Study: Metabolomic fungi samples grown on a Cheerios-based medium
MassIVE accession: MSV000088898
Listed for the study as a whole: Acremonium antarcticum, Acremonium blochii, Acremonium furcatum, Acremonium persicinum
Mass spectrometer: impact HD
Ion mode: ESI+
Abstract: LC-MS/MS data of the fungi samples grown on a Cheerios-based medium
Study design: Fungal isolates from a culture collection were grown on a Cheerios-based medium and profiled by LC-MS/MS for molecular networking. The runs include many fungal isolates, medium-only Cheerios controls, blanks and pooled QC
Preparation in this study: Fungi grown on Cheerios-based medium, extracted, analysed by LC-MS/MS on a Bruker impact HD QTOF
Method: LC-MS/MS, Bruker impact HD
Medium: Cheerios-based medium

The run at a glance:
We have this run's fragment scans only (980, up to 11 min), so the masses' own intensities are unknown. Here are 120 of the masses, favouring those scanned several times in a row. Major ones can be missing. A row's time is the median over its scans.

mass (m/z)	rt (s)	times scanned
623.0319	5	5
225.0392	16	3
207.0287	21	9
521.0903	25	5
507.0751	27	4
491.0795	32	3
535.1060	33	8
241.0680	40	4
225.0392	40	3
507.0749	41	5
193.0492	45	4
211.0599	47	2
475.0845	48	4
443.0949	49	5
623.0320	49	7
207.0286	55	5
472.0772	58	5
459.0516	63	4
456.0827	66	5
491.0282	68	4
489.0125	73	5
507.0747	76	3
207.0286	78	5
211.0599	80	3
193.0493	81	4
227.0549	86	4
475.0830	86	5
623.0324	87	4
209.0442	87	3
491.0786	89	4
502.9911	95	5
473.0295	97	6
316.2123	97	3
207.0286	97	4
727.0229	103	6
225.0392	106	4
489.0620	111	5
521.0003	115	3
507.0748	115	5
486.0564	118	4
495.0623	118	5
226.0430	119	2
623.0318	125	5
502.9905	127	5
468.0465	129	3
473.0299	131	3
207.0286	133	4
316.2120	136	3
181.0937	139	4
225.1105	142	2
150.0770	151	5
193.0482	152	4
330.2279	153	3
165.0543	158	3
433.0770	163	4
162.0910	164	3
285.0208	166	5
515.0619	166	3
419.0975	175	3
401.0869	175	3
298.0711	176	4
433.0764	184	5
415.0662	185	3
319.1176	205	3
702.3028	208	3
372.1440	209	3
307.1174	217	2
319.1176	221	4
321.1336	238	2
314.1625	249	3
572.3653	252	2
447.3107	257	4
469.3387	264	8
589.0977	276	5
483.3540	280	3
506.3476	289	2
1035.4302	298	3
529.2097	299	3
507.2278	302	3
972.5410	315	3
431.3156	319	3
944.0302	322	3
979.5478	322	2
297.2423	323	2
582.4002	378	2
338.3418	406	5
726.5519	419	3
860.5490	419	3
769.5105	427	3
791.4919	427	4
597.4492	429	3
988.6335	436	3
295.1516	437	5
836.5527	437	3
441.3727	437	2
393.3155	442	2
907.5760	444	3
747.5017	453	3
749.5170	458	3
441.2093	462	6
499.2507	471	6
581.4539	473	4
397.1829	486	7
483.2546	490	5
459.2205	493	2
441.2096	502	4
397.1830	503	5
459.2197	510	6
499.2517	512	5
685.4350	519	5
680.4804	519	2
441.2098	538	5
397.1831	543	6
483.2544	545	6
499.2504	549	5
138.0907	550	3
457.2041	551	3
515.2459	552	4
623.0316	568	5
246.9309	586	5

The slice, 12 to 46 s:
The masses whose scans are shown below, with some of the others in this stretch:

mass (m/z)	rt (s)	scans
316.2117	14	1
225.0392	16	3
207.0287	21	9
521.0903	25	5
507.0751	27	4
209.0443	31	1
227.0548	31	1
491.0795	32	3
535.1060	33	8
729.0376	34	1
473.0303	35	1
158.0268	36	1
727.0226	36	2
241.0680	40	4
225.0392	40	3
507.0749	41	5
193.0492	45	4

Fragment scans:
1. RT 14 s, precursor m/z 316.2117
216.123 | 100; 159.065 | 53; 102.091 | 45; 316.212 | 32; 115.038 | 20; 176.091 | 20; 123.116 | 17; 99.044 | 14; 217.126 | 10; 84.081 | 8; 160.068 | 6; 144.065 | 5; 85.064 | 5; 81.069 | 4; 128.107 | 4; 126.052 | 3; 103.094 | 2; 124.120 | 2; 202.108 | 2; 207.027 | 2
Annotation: [M+H]+ of C16H29NO5; a weak lead is COC(=O)CCC(=O)OCCN1C(C)(C)CC(O)CC1(C)C or something close to it.
Chance of each structure for C16H29NO5 [M+H]+:
  COC(=O)CCC(=O)OCCN1C(C)(C)CC(O)CC1(C)C (38%)
  C=C(CC(=O)OC)OOCCN1C(C)(C)CC(O)CC1(C)C (6%)
  COC(=O)CCC(=O)OCCN1C(C)(C)CCC(O)C1(C)C (3%)
  none of these (53%)
Assigned peaks:
  316.212 C16H30NO5+ (precursor)
  216.123 C10H18NO4+ (C6H12O lost)
  176.091 C7H14NO4+ (C9H16O lost)
  159.065 C7H11O4+ (C9H19NO lost)
  144.065 C6H10NO3+ (C10H20O2 lost)
  128.107 C7H14NO+ (C9H16O4 lost)
  123.116 C9H15+ (C7H15NO5 lost)
  115.038 C5H7O3+
  102.091 C5H12NO+
  99.044 C5H7O2+
  85.064 C5H9O+
  84.081 C5H10N+
  81.069 C6H9+

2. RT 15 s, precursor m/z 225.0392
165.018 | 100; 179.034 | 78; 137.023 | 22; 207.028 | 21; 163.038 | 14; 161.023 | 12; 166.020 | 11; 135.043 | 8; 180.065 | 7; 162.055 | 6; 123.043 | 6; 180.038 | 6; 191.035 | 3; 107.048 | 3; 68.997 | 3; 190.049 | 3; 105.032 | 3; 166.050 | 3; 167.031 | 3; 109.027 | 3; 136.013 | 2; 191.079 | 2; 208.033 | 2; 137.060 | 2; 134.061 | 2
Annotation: C10H9O6+; most likely C10H8O6 as [M+H]+. No structure assigned.
Chance of each structure for C10H8O6 [M+H]+:
  Herbaric acid, O=C(O)CC1OC(=O)c2c(O)cc(O)cc21 (36%)
  2,4-Dihydroxy-6-(1,2-dioxopropyl)benzoic acid, CC(=O)C(=O)c1cc(O)cc(O)c1C(=O)O (9%)
  none of these (55%)
Assigned peaks:
  207.028 C10H7O5+ (H2O lost)
  179.034 C9H7O4+ (CH2O2 lost)
  165.018 C8H5O4+ (C2H4O2 lost)
  163.038 C9H7O3+ (CH2O3 lost)
  161.023 C9H5O3+ (CH2O2 + H2O lost)
  137.023 C7H5O3+ (C3H4O3 lost)
  135.043 C8H7O2+ (C2H2O4 lost)
  123.043 C7H7O2+ (C3H2O4 lost)

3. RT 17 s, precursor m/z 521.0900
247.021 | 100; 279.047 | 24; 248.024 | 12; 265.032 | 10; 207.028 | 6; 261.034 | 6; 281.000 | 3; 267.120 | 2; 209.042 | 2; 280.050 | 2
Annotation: Candidate ion formulas, none certain: C19H25N2O11S2+, score 0.29.

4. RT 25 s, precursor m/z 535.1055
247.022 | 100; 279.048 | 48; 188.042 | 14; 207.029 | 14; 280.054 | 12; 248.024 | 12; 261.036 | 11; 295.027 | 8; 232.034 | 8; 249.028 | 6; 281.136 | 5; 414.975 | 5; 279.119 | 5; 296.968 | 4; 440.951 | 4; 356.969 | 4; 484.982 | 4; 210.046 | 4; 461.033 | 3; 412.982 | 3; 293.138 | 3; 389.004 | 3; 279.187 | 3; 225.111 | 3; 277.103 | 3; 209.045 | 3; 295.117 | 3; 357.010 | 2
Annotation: Ion formula probably C22H24NaO14+.

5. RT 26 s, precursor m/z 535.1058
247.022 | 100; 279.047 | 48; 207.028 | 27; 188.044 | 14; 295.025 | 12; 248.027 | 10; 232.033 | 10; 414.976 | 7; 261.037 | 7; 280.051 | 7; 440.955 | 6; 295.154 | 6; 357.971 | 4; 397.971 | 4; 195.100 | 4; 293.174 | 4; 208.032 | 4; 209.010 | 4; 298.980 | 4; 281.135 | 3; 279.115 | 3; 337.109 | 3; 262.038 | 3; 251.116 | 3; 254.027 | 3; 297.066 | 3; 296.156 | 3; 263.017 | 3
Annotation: Ion formula probably C22H24NaO14+.
Assigned peaks:
  279.047 C11H12NaO7+
  261.037 C11H10NaO6+
  247.022 C10H8NaO6+
  207.028 C10H7O5+
  188.044 C9H9NaO3+•

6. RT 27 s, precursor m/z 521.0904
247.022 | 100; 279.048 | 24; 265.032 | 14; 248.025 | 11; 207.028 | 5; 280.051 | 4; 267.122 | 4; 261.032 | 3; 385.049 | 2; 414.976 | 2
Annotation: Unassigned.

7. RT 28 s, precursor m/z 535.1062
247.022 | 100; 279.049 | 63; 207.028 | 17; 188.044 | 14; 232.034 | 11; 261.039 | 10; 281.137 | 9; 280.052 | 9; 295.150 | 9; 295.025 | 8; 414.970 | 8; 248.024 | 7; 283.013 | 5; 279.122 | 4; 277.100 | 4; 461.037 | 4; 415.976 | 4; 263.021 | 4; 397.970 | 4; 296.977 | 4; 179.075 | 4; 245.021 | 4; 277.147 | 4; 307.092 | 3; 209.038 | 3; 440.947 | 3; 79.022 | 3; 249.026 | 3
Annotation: Ion formula probably C22H24NaO14+.
Assigned peaks:
  281.137 C15H21O5+
  279.122 C15H19O5+
  279.049 C13H11O7+
  261.039 C13H9O6+
  247.022 C12H7O6+
  232.034 C10H9NaO5+•
  207.028 C10H7O5+
  188.044 C9H9NaO3+•

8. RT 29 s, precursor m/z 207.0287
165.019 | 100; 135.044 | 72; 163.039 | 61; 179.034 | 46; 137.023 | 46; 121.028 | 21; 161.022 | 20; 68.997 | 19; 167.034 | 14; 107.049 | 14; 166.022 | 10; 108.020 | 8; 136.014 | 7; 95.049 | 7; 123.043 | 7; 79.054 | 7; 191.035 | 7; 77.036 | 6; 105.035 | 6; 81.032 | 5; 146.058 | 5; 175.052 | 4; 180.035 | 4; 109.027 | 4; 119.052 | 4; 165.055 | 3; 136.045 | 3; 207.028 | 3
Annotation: The ion is C10H7O5+.
Chance of each structure for C10H6O5 [M+H]+:
  2,5,7-Trihydroxy-1,4-naphthoquinone, O=C1C(O)=CC(=O)c2c(O)cc(O)cc21 (15%)
  5,8-dihydroxynaphthalene-1,2,4-trione, O=C1CC(=O)c2c(O)ccc(O)c2C1=O (14%)
  4,6,8-trihydroxynaphthalene-1,2-dione, O=C1C=C(O)c2cc(O)cc(O)c2C1=O (9%)
  none of these (62%)
Assigned peaks:
  207.028 C10H7O5+ (precursor)
  179.034 C9H7O4+ (CO lost)
  163.039 C9H7O3+ (CO2 lost)
  137.023 C7H5O3+ (C3H2O2 lost)
  135.044 C8H7O2+ (C2O3 lost)
  123.043 C7H7O2+ (C3O3 lost)
  121.028 C7H5O2+ (C3H2O3 lost)
  109.027 C6H5O2+ (C4H2O3 lost)
  107.049 C7H7O+ (C3O4 lost)
  68.997 C3HO2+ (C7H6O3 lost)

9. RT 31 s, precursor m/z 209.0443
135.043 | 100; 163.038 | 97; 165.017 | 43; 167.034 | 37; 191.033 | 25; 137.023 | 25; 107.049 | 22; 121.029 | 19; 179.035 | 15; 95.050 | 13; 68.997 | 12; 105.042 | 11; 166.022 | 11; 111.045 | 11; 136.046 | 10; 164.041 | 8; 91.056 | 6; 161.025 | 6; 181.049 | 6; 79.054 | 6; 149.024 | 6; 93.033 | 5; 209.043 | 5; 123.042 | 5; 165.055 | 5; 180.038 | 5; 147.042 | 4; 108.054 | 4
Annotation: C10H9O5+; most likely C10H8O5 as [M+H]+. No structure assigned.
Assigned peaks:
  209.043 C10H9O5+ (precursor)
  191.033 C10H7O4+ (H2O lost)
  181.049 C9H9O4+ (CO lost)
  167.034 C8H7O4+ (C2H2O lost)
  165.017 C8H5O4+ (C2H4O lost)
  163.038 C9H7O3+ (CH2O2 lost)
  137.023 C7H5O3+ (C3H4O2 lost)
  135.043 C8H7O2+ (C2H2O3 lost)
  107.049 C7H7O+ (C3H2O4 lost)
  95.050 C6H7O+ (C4H2O4 lost)
  93.033 C6H5O+ (C4H4O4 lost)
  79.054 C6H7+ (C4H2O5 lost)
  68.997 C3HO2+ (C7H8O3 lost)

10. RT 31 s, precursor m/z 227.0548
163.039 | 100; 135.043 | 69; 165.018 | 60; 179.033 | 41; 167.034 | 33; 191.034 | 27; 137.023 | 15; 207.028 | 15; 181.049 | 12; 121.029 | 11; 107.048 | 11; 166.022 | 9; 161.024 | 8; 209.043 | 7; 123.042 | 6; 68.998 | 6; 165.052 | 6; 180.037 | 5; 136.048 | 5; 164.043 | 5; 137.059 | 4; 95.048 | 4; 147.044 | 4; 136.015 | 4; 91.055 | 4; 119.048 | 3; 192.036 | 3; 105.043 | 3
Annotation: C10H11O6+; most likely C10H10O6 as [M+H]+. No structure assigned.
Assigned peaks:
  191.034 C10H7O4+ (2 H2O lost)
  181.049 C9H9O4+ (CH2O2 lost)
  179.033 C9H7O4+ (CH4O2 lost)
  167.034 C8H7O4+ (C2H4O2 lost)
  165.018 C8H5O4+ (C2H6O2 lost)
  163.039 C9H7O3+ (CH2O2 + H2O lost)
  161.024 C9H5O3+
  137.059 C8H9O2+ (C2H2O4 lost)
  137.023 C7H5O3+ (C3H6O3 lost)
  135.043 C8H7O2+ (C2H4O4 lost)
  107.048 C7H7O+ (C3H4O5 lost)
  95.048 C6H7O+ (C4H4O5 lost)
  68.998 C3HO2+ (C7H10O4 lost)

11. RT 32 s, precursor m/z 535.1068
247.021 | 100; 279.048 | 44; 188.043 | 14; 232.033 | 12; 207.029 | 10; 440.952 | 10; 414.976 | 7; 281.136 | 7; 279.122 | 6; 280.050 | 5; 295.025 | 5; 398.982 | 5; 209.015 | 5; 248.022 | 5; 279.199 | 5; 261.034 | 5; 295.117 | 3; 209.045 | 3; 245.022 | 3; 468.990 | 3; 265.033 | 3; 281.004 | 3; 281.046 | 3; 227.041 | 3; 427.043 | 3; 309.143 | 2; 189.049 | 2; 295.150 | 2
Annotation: Ion formula probably C22H24NaO14+.
Assigned peaks:
  279.122 C15H19O5+
  279.048 C13H11O7+
  247.021 C10H8NaO6+
  232.033 C10H9NaO5+•
  207.029 C10H7O5+
  188.043 C9H9NaO3+•

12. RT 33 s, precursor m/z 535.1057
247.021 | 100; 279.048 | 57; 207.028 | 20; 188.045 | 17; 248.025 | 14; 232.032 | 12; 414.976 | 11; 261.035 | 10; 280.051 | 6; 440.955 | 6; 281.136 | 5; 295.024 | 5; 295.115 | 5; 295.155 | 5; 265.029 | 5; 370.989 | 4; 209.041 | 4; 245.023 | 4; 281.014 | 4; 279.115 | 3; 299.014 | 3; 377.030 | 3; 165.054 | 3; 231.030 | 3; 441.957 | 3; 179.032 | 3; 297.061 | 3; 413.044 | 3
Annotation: Ion formula probably C22H24NaO14+.
Assigned peaks:
  247.021 C10H8NaO6+
  207.028 C10H7O5+
  188.045 C9H9NaO3+•

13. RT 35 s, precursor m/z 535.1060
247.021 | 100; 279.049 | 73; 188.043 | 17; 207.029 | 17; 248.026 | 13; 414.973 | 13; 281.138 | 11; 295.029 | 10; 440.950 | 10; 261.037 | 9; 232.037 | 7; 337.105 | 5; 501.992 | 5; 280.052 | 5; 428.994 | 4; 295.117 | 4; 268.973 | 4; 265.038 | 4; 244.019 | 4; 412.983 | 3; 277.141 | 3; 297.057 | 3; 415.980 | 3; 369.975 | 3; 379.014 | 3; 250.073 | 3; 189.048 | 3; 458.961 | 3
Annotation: Ion formula probably C22H24NaO14+.
Assigned peaks:
  337.105 C20H17O5+
  295.117 C15H19O6+
  295.029 C9H11O11+
  281.138 C15H21O5+
  279.049 C13H11O7+
  247.021 C10H8NaO6+

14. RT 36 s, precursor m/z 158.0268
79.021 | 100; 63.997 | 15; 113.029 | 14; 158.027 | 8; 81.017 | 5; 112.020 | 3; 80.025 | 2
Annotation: C6H8NO2S+; most likely C6H7NO2S as [M+H]+. No structure assigned.

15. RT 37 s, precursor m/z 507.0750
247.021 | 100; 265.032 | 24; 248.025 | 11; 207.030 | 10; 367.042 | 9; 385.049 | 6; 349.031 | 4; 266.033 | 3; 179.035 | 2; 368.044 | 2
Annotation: Not annotated.

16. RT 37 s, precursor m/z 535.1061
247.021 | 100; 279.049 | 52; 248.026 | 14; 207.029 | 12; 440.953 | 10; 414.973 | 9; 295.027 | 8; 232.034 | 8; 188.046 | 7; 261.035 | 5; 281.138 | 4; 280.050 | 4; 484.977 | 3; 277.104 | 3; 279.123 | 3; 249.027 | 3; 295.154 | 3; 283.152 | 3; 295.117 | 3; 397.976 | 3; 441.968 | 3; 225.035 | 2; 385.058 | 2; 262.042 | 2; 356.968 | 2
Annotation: Ion formula probably C22H24NaO14+.
Assigned peaks:
  295.027 C7H12NaO11+
  281.138 C15H21O5+
  279.049 C13H11O7+
  247.021 C10H8NaO6+
  207.029 C10H7O5+

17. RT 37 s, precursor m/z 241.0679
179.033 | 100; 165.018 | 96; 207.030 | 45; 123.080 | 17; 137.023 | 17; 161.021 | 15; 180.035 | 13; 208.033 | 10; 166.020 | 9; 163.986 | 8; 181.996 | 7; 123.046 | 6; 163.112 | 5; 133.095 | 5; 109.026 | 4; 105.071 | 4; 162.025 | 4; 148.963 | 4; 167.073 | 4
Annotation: Ion formula probably C9H14NaO6+.

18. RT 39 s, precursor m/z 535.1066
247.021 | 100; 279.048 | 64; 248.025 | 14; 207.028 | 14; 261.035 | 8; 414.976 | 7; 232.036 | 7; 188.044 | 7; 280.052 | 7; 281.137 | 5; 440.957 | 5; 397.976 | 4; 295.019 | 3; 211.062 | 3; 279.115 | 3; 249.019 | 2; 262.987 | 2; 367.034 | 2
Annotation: Ion formula probably C22H24NaO14+.
Assigned peaks:
  281.137 C15H21O5+
  279.048 C13H11O7+
  261.035 C11H10NaO6+
  247.021 C10H8NaO6+
  207.028 C10H7O5+

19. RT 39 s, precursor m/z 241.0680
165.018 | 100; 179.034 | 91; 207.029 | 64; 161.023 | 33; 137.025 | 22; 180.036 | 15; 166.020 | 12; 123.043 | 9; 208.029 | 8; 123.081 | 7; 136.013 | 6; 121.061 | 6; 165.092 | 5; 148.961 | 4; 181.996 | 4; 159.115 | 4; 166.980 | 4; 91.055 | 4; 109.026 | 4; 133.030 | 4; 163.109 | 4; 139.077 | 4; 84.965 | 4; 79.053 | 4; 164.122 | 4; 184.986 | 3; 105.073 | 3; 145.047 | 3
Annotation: Ion formula probably C9H14NaO6+.

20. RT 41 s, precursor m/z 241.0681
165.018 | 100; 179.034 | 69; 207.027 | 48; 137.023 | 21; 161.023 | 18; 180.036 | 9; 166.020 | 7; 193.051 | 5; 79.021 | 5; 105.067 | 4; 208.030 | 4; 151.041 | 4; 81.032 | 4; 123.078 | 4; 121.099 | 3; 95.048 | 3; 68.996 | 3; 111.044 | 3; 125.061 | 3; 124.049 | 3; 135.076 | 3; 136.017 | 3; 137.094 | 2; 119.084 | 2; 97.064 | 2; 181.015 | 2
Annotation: Ion formula probably C9H14NaO6+.

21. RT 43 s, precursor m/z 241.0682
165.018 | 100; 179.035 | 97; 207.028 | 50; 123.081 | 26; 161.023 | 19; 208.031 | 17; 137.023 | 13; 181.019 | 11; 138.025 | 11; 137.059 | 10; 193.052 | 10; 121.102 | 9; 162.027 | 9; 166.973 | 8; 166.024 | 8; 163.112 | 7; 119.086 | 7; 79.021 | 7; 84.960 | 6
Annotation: Ion formula probably C9H14NaO6+.

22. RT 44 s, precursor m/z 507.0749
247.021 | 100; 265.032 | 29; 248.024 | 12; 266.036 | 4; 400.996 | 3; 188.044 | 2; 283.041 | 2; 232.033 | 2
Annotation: No annotation.

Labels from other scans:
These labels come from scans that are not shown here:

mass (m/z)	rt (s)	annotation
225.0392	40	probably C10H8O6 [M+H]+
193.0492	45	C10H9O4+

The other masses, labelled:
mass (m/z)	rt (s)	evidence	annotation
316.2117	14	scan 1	tentatively COC(=O)CCC(=O)OCCN1C(C)(C)CC(O)CC1(C)C or an isomer, C16H29NO5 [M+H]+, usually a lab contaminant
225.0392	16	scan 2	probably C10H8O6 [M+H]+
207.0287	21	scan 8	C10H7O5+
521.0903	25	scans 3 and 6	unknown
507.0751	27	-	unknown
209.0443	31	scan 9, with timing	probably [M+H-H2O]+ of the molecule that gives 227.0548 (C10H10O6)
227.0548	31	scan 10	probably C10H10O6 [M+H]+
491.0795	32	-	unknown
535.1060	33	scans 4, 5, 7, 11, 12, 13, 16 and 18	tentatively C22H24NaO14+
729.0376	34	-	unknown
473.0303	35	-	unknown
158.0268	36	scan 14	probably C6H7NO2S [M+H]+
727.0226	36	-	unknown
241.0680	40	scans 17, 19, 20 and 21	tentatively C9H14NaO6+
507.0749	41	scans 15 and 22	unknown

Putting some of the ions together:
- At 31 s, 2 masses probably come from one molecule, C10H10O6: 227.0548 [M+H]+ and 209.0443 [M+H-H2O]+.